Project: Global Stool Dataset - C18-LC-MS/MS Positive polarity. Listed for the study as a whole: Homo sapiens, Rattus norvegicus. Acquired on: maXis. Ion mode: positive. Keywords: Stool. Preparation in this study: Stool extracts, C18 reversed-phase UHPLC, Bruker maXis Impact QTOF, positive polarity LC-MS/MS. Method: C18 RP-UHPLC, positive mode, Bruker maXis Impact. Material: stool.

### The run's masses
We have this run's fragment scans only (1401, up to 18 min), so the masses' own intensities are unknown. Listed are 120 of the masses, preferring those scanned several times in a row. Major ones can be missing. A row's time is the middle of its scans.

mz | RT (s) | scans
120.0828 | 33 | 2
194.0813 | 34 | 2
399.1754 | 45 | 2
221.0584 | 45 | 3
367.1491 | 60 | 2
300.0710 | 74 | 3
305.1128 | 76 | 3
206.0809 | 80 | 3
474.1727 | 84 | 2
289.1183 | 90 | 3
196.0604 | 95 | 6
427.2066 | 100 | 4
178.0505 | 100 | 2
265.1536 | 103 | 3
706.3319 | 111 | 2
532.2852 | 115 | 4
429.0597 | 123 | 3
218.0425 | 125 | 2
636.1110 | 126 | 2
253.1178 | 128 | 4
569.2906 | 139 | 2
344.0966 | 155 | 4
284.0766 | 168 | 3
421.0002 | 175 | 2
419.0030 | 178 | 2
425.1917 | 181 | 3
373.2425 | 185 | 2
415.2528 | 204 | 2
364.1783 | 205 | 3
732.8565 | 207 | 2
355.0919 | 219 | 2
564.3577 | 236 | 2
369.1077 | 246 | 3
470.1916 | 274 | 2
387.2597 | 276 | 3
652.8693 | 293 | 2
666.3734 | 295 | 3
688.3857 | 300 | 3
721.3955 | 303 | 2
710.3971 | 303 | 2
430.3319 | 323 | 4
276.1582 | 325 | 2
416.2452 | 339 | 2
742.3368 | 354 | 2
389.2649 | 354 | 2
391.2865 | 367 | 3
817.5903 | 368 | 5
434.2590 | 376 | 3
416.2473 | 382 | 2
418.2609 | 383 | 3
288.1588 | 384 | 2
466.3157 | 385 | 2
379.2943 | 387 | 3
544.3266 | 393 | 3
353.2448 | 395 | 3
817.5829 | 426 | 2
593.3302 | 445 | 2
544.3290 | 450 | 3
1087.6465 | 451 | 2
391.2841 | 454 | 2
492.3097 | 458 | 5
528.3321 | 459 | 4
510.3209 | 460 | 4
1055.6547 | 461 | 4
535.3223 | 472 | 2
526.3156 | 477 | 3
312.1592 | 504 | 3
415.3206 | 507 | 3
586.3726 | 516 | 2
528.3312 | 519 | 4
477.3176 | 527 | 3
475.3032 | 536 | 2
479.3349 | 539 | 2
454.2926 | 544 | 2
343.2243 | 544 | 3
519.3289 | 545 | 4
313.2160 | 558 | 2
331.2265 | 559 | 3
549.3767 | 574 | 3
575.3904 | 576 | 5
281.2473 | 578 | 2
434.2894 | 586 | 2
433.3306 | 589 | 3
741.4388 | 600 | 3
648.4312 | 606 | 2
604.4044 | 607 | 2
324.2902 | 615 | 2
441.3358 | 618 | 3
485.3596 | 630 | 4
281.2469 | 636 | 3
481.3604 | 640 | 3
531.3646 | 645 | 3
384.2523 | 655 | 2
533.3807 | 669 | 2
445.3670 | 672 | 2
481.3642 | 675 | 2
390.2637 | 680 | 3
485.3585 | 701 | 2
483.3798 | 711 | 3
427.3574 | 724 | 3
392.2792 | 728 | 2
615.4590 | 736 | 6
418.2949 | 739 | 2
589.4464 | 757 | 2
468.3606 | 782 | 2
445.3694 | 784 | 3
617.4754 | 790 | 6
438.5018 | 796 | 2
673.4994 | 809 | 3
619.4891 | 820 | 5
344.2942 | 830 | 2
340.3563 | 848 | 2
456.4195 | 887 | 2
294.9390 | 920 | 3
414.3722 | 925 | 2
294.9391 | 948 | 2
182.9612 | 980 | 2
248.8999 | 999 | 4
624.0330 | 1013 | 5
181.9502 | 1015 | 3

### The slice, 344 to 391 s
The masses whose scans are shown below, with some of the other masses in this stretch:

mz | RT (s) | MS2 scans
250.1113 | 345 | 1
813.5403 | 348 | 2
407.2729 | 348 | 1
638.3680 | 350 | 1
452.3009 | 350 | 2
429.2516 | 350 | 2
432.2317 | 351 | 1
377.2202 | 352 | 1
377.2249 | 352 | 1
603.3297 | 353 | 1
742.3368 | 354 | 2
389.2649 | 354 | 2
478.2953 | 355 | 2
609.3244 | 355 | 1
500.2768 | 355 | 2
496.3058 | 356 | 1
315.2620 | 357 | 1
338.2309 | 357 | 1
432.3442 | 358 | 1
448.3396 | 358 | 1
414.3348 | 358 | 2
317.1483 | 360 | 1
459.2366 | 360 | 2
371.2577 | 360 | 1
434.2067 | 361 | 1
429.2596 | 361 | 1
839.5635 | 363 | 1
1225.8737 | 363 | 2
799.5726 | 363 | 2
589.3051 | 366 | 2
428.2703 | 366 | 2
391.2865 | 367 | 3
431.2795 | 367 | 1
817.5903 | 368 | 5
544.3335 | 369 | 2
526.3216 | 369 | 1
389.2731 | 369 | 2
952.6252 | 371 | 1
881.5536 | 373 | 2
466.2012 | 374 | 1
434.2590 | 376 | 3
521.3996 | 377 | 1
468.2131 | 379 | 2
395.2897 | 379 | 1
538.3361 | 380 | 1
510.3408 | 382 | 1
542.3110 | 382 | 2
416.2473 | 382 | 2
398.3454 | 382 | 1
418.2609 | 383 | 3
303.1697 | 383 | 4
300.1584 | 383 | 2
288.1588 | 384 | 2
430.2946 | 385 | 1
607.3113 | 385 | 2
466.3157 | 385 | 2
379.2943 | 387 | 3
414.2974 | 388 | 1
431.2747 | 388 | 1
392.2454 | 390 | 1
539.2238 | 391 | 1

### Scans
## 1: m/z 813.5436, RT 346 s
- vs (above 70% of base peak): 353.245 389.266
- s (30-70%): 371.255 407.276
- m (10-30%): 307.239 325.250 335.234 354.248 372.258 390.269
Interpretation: The ion is C48H77O10+. (p = 1.00). Class: Steroids and steroid derivatives.
Peaks:
307.239 C23H31+
325.250 C23H33O+
335.234 C24H31O+
353.245 C24H33O2+
371.255 C24H35O3+
389.266 C24H37O4+
407.276 C24H39O5+

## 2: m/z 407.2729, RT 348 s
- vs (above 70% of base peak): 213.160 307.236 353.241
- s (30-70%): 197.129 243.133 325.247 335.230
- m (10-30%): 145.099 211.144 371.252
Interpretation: Losses from the precursor: 2 H2O to 371.252, 3 H2O to 353.241. No formula scored well. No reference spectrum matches.

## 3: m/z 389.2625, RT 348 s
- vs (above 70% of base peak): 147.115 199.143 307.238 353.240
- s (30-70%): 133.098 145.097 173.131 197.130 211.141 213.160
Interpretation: Losses from the precursor: 2 H2O to 353.240. Formula candidates: C19H37N2O6+ 0.59. The first would be C19H36N2O6 as [M+H]+. If C19H37N2O6+: assigned product ions: 353.240 C19H33N2O4+, 307.238 C18H31N2O2+, 213.160 C11H21N2O2+, 199.143 C10H19N2O2+, 197.130 C15H17+, 173.131 C13H17+, 145.097 C6H13N2O2+, 133.098 C5H13N2O2+. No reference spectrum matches.

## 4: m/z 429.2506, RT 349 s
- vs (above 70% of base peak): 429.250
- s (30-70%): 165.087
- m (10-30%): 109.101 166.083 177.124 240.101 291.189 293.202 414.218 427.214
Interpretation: By mass alone: 109.101 C8H13+. No formula scored well. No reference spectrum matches.

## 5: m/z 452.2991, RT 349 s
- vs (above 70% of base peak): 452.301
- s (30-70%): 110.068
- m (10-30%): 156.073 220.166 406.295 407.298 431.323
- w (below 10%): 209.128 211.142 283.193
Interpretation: Losses from the precursor: CH2O2 to 406.295. No formula scored well. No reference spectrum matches.

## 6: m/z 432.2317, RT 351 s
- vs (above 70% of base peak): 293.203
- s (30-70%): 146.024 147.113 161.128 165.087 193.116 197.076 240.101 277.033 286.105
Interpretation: No formula scored well. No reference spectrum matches.

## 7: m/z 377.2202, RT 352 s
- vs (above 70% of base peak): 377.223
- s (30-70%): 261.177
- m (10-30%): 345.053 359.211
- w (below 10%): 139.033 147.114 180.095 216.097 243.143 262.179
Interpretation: Losses from the precursor: H2O to 359.211. No formula scored well. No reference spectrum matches.

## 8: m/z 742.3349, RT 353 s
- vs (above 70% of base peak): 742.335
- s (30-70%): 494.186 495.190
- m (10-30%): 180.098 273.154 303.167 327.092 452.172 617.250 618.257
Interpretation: Formula candidates: C44H49NNaO8+ 0.16. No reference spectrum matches.

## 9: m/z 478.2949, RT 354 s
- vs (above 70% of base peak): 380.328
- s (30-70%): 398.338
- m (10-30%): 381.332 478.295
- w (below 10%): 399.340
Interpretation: Tentative composition C27H44NO4S+. (p = 0.63). Class: Steroids and steroid derivatives.
Peaks:
380.328 C27H42N+ (loss of H2O4S)
398.338 C27H44NO+ (loss of SO3)
478.295 precursor

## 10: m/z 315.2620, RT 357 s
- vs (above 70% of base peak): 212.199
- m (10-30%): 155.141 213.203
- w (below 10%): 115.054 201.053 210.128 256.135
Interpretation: Formula candidates: C17H35N2O3+ 0.14. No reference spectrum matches.

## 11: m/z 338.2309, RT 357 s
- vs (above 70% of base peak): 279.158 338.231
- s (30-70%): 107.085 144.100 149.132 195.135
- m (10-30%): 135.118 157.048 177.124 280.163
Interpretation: Tentative composition C19H32NO4+.

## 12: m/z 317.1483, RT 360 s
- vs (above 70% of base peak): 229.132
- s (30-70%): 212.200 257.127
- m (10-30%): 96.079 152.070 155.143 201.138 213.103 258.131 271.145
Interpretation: Tentative composition C17H21N2O4+. (p = 0.53).
Peaks:
96.079 C6H10N+
152.070 C8H10NO2+
201.138 C13H17N2+
213.103 C13H13N2O+
229.132 C14H17N2O+ (loss of C3H4O3)
257.127 C15H17N2O2+ (loss of C2H4O2)
271.145 C16H19N2O2+ (loss of CH2O2)

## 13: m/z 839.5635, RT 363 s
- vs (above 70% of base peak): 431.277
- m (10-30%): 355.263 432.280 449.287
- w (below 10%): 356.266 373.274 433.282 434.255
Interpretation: The ion is C48H80NaO10+. (p = 1.00). Class: Steroids and steroid derivatives.
Peaks:
373.274 C24H37O3+

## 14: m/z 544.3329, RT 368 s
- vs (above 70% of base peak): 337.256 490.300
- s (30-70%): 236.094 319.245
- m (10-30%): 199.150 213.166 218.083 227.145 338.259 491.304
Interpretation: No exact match. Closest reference: Taurocholic acid, CC(CCC(O)=NCCS(=O)(=O)O)C1CCC2C3C(O)CC4CC(O)CCC4(C)C3CC(O)C12C ([M+H]+ 516.2990), shifted by +28.0313 (+C2H4). 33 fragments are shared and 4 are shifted. Formula C28H49NO7S, [M+H]+. Treat the relationship as a lead only.
Peaks:
199.150 C12H23S+
213.166 C13H25S+
227.145 C13H23OS+
236.094 C9H18NO4S+
490.300 C28H44NO4S+ (loss of 3 H2O)

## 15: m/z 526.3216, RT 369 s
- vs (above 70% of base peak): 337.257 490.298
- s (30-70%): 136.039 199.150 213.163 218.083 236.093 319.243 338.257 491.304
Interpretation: Tentative composition C28H48NO6S+. (p = 0.75). Class: Steroids and steroid derivatives.
Peaks:
136.039 C7H6NO2+
199.150 C12H23S+
213.163 C16H21+
218.083 C9H16NO3S+
319.243 C21H35S+
490.298 C28H44NO4S+ (loss of 2 H2O)

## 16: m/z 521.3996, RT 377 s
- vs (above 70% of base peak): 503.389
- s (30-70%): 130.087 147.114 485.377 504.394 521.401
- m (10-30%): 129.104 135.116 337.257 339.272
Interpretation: Losses from the precursor: H2O to 503.389, 2 H2O to 485.377. By mass alone: 130.087 C6H12NO2+. No formula scored well. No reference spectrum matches.

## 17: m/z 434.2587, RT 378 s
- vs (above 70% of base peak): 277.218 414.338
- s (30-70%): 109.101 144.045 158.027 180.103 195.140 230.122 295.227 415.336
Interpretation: By mass alone: 109.101 C8H13+. No formula scored well. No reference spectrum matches.

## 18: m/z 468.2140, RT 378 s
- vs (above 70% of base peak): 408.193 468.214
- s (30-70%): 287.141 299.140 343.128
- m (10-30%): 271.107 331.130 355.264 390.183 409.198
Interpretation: Likely formula C25H29N3O6 ([M+H]+, ion C25H30N3O6+). (p = 0.95). Class: Tetrapyrroles and derivatives.
Peaks:
271.107 C15H15N2O3+
343.128 C18H19N2O5+
390.183 C23H24N3O3+ (loss of C2H6O3)
408.193 C23H26N3O4+ (loss of C2H4O2)
468.214 precursor
Ranked candidates for C25H29N3O6 [M+H]+:
CCC1=C(C)C(=Cc2[nH]c(C=C3NC(=O)C(C)=C3CCC(=O)O)c(CCC(=O)O)c2C)NC1=O (in silico) 0.10
CCC1=C(C)C(=O)NC1=Cc1[nH]c(C=C2NC(=O)C(C)=C2CCC(=O)O)c(CCC(=O)O)c1C (in silico) 0.03
none of these 0.87

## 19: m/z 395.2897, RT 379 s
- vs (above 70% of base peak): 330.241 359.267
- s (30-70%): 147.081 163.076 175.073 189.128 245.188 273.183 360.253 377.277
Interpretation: Tentative composition C22H39N2O4+. The call may need more than this one scan. (p = 0.61).
Peaks:
147.081 C10H11O+
163.076 C10H11O2+
175.073 C11H11O2+
189.128 C13H17O+
245.188 C17H25O+
330.241 C21H32NO2+
359.267 C22H35N2O2+ (loss of 2 H2O)
360.253 C22H34NO3+ (loss of H2O + NH3)
377.277 C22H37N2O3+ (loss of H2O)

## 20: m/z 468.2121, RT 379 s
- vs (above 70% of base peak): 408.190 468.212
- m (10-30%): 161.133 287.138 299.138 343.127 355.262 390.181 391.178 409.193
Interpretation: Tentative composition C25H30N3O6+. (p = 0.71).
Peaks:
161.133 C12H17+
287.138 C16H19N2O3+
299.138 C17H19N2O3+
343.127 C18H19N2O5+
390.181 C23H24N3O3+ (loss of C2H6O3)
408.190 C23H26N3O4+ (loss of C2H4O2)
468.212 precursor

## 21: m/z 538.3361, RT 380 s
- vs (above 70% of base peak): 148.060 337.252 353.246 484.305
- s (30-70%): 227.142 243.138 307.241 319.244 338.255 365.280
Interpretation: [M+H]+ of C29H47NO8; best candidate, uncertain: Glu-CA, CC(CCC(=O)NC(CCC(=O)O)C(=O)O)C1CCC2C3C(O)CC4CC(O)CCC4(C)C3CC(O)C12C. (p = 0.53). Class: Steroids and steroid derivatives.
Peaks:
148.060 C5H10NO4+
227.142 C16H19O+
243.138 C16H19O2+
319.244 C17H35O5+
365.280 C26H37O+
484.305 C29H42NO5+ (loss of 3 H2O)
Ranked candidates for C29H47NO8 [M+H]+:
Glu-CA, CC(CCC(=O)NC(CCC(=O)O)C(=O)O)C1CCC2C3C(O)CC4CC(O)CCC4(C)C3CC(O)C12C 0.53
none of these 0.47

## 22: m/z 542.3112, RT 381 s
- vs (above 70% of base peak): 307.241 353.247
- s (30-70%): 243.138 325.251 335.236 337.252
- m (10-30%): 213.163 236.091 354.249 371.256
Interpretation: Best formula C28H47NO7S as [M+H]+; not identified further.
Peaks:
213.163 C16H21+
236.091 C12H14NO4+
243.138 C16H19O2+
325.251 C23H33O+
337.252 C21H37OS+
353.247 C21H37O2S+
371.256 C24H35O3+

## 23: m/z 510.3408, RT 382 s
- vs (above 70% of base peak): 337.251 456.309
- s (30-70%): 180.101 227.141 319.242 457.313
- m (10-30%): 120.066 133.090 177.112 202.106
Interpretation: The ion is C28H48NO7+. (p = 0.99). Class: Steroids and steroid derivatives.
Peaks:
120.066 C4H10NO3+
180.101 C10H14NO2+
202.106 C9H16NO4+
227.141 C16H19O+
456.309 C28H42NO4+ (loss of 3 H2O)
457.313 C25H45O7+ (loss of C3H3N)

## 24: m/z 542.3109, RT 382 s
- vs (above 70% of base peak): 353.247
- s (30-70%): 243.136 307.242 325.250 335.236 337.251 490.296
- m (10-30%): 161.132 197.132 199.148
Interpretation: By mass alone: 161.132 C12H17+. Formula candidates: C31H44NO7+ 0.28. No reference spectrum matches. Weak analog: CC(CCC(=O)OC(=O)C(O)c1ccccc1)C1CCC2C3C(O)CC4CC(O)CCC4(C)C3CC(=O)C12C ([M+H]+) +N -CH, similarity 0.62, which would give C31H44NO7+.

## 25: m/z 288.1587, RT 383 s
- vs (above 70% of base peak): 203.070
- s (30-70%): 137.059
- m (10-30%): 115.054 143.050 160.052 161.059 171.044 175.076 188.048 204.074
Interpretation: The ion is C17H22NO3+. (p = 1.00). Class: Phenols.
Peaks:
115.054 C9H7+
137.059 C8H9O2+
143.050 C10H7O+
161.059 C10H9O2+
171.044 C11H7O2+
175.076 C11H11O2+
203.070 C12H11O3+ (loss of C5H11N)

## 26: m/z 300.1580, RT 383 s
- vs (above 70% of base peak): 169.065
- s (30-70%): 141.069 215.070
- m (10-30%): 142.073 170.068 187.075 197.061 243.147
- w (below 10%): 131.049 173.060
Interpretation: The ion is C18H22NO3+. (p = 1.00).
Peaks:
131.049 C9H7O+
141.069 C11H9+
169.065 C12H9O+
173.060 C11H9O2+
187.075 C12H11O2+
197.061 C13H9O2+
215.070 C13H11O3+ (loss of C5H11N)

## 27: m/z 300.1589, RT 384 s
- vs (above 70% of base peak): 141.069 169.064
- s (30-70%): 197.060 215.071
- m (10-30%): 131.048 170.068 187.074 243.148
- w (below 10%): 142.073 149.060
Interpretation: The ion is C18H22NO3+. (p = 1.00).
Peaks:
131.048 C9H7O+
141.069 C11H9+
149.060 C9H9O2+
169.064 C12H9O+
187.074 C12H11O2+
197.060 C13H9O2+
215.071 C13H11O3+ (loss of C5H11N)

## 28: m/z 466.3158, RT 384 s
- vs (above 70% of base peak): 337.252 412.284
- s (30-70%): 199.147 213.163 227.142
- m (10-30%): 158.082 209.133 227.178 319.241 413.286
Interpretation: Neutral formula C26H43NO6 ([M+H]+); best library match glycocholic acid, SMILES CC(CCC(=O)NCC(=O)O)C1CCC2C3C(O)CC4CC(O)CCC4(C)C3CC(O)C12C. Class: Lipids and lipid-like molecules / Steroids and steroid derivatives.
Peaks:
158.082 C7H12NO3+ (*C(C)CCC(=O)NCC(=O)O)
199.147 C15H19+
209.133 C16H17+
213.163 C16H21+
227.142 C16H19O+
227.178 C17H23+
319.241 C24H31+
337.252 C24H33O+
412.284 C26H38NO3+ (loss of 3 H2O)

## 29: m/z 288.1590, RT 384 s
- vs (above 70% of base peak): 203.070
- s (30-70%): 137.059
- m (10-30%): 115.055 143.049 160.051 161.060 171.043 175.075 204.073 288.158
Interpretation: The ion is C17H22NO3+. (p = 1.00). Class: Phenols.
Peaks:
115.055 C9H7+
137.059 C8H9O2+
143.049 C10H7O+
161.060 C10H9O2+
171.043 C11H7O2+
175.075 C11H11O2+
203.070 C12H11O3+ (loss of C5H11N)
288.158 precursor

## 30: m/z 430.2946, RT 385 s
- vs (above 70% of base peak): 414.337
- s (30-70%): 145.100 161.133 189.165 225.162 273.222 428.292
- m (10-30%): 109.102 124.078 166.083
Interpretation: The ion is C26H40NO4+. A better scan would help confirm this. (p = 0.96).
Peaks:
109.102 C8H13+
145.100 C11H13+
161.133 C12H17+
225.162 C17H21+
273.222 C19H29O+

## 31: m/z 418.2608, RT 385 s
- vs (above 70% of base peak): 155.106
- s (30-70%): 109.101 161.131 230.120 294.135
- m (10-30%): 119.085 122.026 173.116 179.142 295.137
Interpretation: Likely formula C21H39NO5S ([M+H]+, ion C21H40NO5S+). (p = 0.75).
Peaks:
109.101 C8H13+
119.085 C9H11+
122.026 C3H8NO2S+
155.106 C9H15O2+
161.131 C12H17+
173.116 C9H17O3+
179.142 C12H19O+
230.120 C11H20NO2S+
294.135 C12H24NO5S+

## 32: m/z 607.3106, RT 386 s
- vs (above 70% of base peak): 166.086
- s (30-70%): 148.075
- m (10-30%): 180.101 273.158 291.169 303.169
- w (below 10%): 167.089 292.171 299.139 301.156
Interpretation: Likely formula C33H42N4O7 ([M+H]+, ion C33H43N4O7+). (p = 0.70). Class: Tetrapyrroles and derivatives.
Peaks:
148.075 C9H10NO+
166.086 C9H12NO2+
180.101 C10H14NO2+
273.158 C16H21N2O2+
291.169 C16H23N2O3+
303.169 C17H23N2O3+

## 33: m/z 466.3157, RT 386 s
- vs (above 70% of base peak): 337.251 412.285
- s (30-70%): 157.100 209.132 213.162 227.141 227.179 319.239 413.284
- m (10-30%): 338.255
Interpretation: Tentative: glycocholic acid (C26H43NO6, [M+H]+), CC(CCC(=O)NCC(=O)O)C1CCC2C3C(O)CC4CC(O)CCC4(C)C3CC(O)C12C, or a close isomer. Belongs to Steroids and steroid derivatives.
Peaks:
157.100 C12H13+
209.132 C16H17+
213.162 C16H21+
227.141 C16H19O+
227.179 C17H23+
319.239 C24H31+
337.251 C24H33O+
412.285 C26H38NO3+ (loss of 3 H2O)

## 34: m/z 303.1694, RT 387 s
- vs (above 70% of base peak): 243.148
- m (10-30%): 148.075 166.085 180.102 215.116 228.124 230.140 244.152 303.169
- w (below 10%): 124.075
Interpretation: The ion is C17H23N2O3+. (p = 1.00). Class: Tetrapyrroles and derivatives.
Peaks:
124.075 C7H10NO+
148.075 C9H10NO+
166.085 C9H12NO2+
180.102 C10H14NO2+
215.116 C13H15N2O+ (loss of C4H8O2)
243.148 C15H19N2O+ (loss of C2H4O2)
303.169 precursor

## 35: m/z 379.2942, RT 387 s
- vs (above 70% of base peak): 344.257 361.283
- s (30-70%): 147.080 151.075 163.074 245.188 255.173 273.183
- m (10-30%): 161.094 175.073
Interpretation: Tentative composition C22H39N2O3+. (p = 0.54).
Peaks:
147.080 C10H11O+
151.075 C9H11O2+
161.094 C11H13O+
163.074 C10H11O2+
175.073 C11H11O2+
245.188 C17H25O+
344.257 C22H34NO2+ (loss of H2O + NH3)
361.283 C22H37N2O2+ (loss of H2O)

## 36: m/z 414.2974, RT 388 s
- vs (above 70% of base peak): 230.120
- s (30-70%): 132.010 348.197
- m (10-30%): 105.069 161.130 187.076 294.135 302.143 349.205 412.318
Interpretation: Tentative composition C26H40NO3+. A better scan would help confirm this. Much of the strong signal is not assigned to this ion.

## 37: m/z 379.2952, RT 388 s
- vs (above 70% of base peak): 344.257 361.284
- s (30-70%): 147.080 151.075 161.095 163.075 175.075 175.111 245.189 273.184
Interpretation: Tentative composition C22H39N2O3+. (p = 0.54).
Peaks:
147.080 C10H11O+
151.075 C9H11O2+
161.095 C11H13O+
163.075 C10H11O2+
175.075 C11H11O2+
175.111 C12H15O+
245.189 C17H25O+
344.257 C22H34NO2+ (loss of H2O + NH3)
361.284 C22H37N2O2+ (loss of H2O)

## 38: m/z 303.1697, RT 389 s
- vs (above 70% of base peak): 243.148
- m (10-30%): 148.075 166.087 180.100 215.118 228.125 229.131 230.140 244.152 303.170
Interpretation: The ion is C17H23N2O3+. (p = 1.00). Class: Tetrapyrroles and derivatives.
Peaks:
148.075 C9H10NO+
166.087 C9H12NO2+
180.100 C10H14NO2+
215.118 C13H15N2O+ (loss of C4H8O2)
229.131 C14H17N2O+ (loss of C3H6O2)
243.148 C15H19N2O+ (loss of C2H4O2)
303.170 precursor

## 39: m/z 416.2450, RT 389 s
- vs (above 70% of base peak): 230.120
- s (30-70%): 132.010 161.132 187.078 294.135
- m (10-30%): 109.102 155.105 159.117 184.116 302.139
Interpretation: By mass alone: 161.132 C12H17+, 159.117 C12H15+, 109.102 C8H13+. Formula candidates: C21H38NO5S+ 0.33. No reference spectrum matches.

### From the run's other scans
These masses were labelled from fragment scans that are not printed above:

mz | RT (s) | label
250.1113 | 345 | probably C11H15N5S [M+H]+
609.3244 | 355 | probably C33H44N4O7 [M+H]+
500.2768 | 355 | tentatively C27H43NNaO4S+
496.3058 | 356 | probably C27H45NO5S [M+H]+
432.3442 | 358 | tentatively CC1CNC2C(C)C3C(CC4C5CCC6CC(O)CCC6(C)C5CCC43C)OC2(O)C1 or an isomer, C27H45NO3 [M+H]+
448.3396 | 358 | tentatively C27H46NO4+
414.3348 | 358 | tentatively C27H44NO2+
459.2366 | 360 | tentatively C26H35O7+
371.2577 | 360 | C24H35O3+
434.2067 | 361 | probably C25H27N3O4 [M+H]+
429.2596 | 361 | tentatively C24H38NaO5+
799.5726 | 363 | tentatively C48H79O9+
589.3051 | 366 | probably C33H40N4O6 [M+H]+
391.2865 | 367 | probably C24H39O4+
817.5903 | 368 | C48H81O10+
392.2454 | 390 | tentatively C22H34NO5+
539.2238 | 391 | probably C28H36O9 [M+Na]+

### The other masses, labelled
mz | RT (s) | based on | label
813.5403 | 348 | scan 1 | C48H77O10+
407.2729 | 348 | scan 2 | no label
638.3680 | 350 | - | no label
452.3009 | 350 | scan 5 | no label
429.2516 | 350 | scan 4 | no label
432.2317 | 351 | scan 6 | no label
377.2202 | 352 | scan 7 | no label
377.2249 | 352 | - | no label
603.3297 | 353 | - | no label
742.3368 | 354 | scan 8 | no label
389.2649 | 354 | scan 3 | no label
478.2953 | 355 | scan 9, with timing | probably [M+H-H2O]+ of the molecule that gives 496.3058 (C27H45NO5S)
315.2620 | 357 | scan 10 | no label
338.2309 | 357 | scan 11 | tentatively C19H32NO4+
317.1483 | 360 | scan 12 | tentatively C17H21N2O4+
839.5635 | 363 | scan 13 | C48H80NaO10+
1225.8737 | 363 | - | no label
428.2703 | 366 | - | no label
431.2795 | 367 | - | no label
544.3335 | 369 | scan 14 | probably C28H49NO7S [M+H]+
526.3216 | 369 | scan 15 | tentatively C28H48NO6S+
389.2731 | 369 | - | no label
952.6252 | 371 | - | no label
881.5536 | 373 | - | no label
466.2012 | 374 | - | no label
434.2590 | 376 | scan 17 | no label
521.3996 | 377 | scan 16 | no label
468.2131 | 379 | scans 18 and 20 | probably C25H29N3O6 [M+H]+
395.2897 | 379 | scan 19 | tentatively C22H39N2O4+
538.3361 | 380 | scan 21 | tentatively Glu-CA, C29H47NO8 [M+H]+
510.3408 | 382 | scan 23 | C28H48NO7+
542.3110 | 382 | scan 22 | probably C28H47NO7S [M+H]+
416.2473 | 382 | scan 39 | no label
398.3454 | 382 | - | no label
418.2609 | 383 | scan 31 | probably C21H39NO5S [M+H]+
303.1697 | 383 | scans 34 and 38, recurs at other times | C17H23N2O3+ (perhaps background, or a peak's tail)
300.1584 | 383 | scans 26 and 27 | C18H22NO3+
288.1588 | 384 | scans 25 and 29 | C17H22NO3+
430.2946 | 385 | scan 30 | probably C26H40NO4+
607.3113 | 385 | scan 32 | probably C33H42N4O7 [M+H]+
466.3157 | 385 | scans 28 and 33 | putatively glycocholic acid, C26H43NO6 [M+H]+
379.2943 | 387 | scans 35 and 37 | tentatively C22H39N2O3+
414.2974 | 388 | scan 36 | tentatively C26H40NO3+ (the spectrum may be mixed)
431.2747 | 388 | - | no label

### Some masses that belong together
- At 356 s, 2 masses probably come from one molecule, C27H45NO5S: 496.3058 [M+H]+ and 478.2953 [M+H-H2O]+.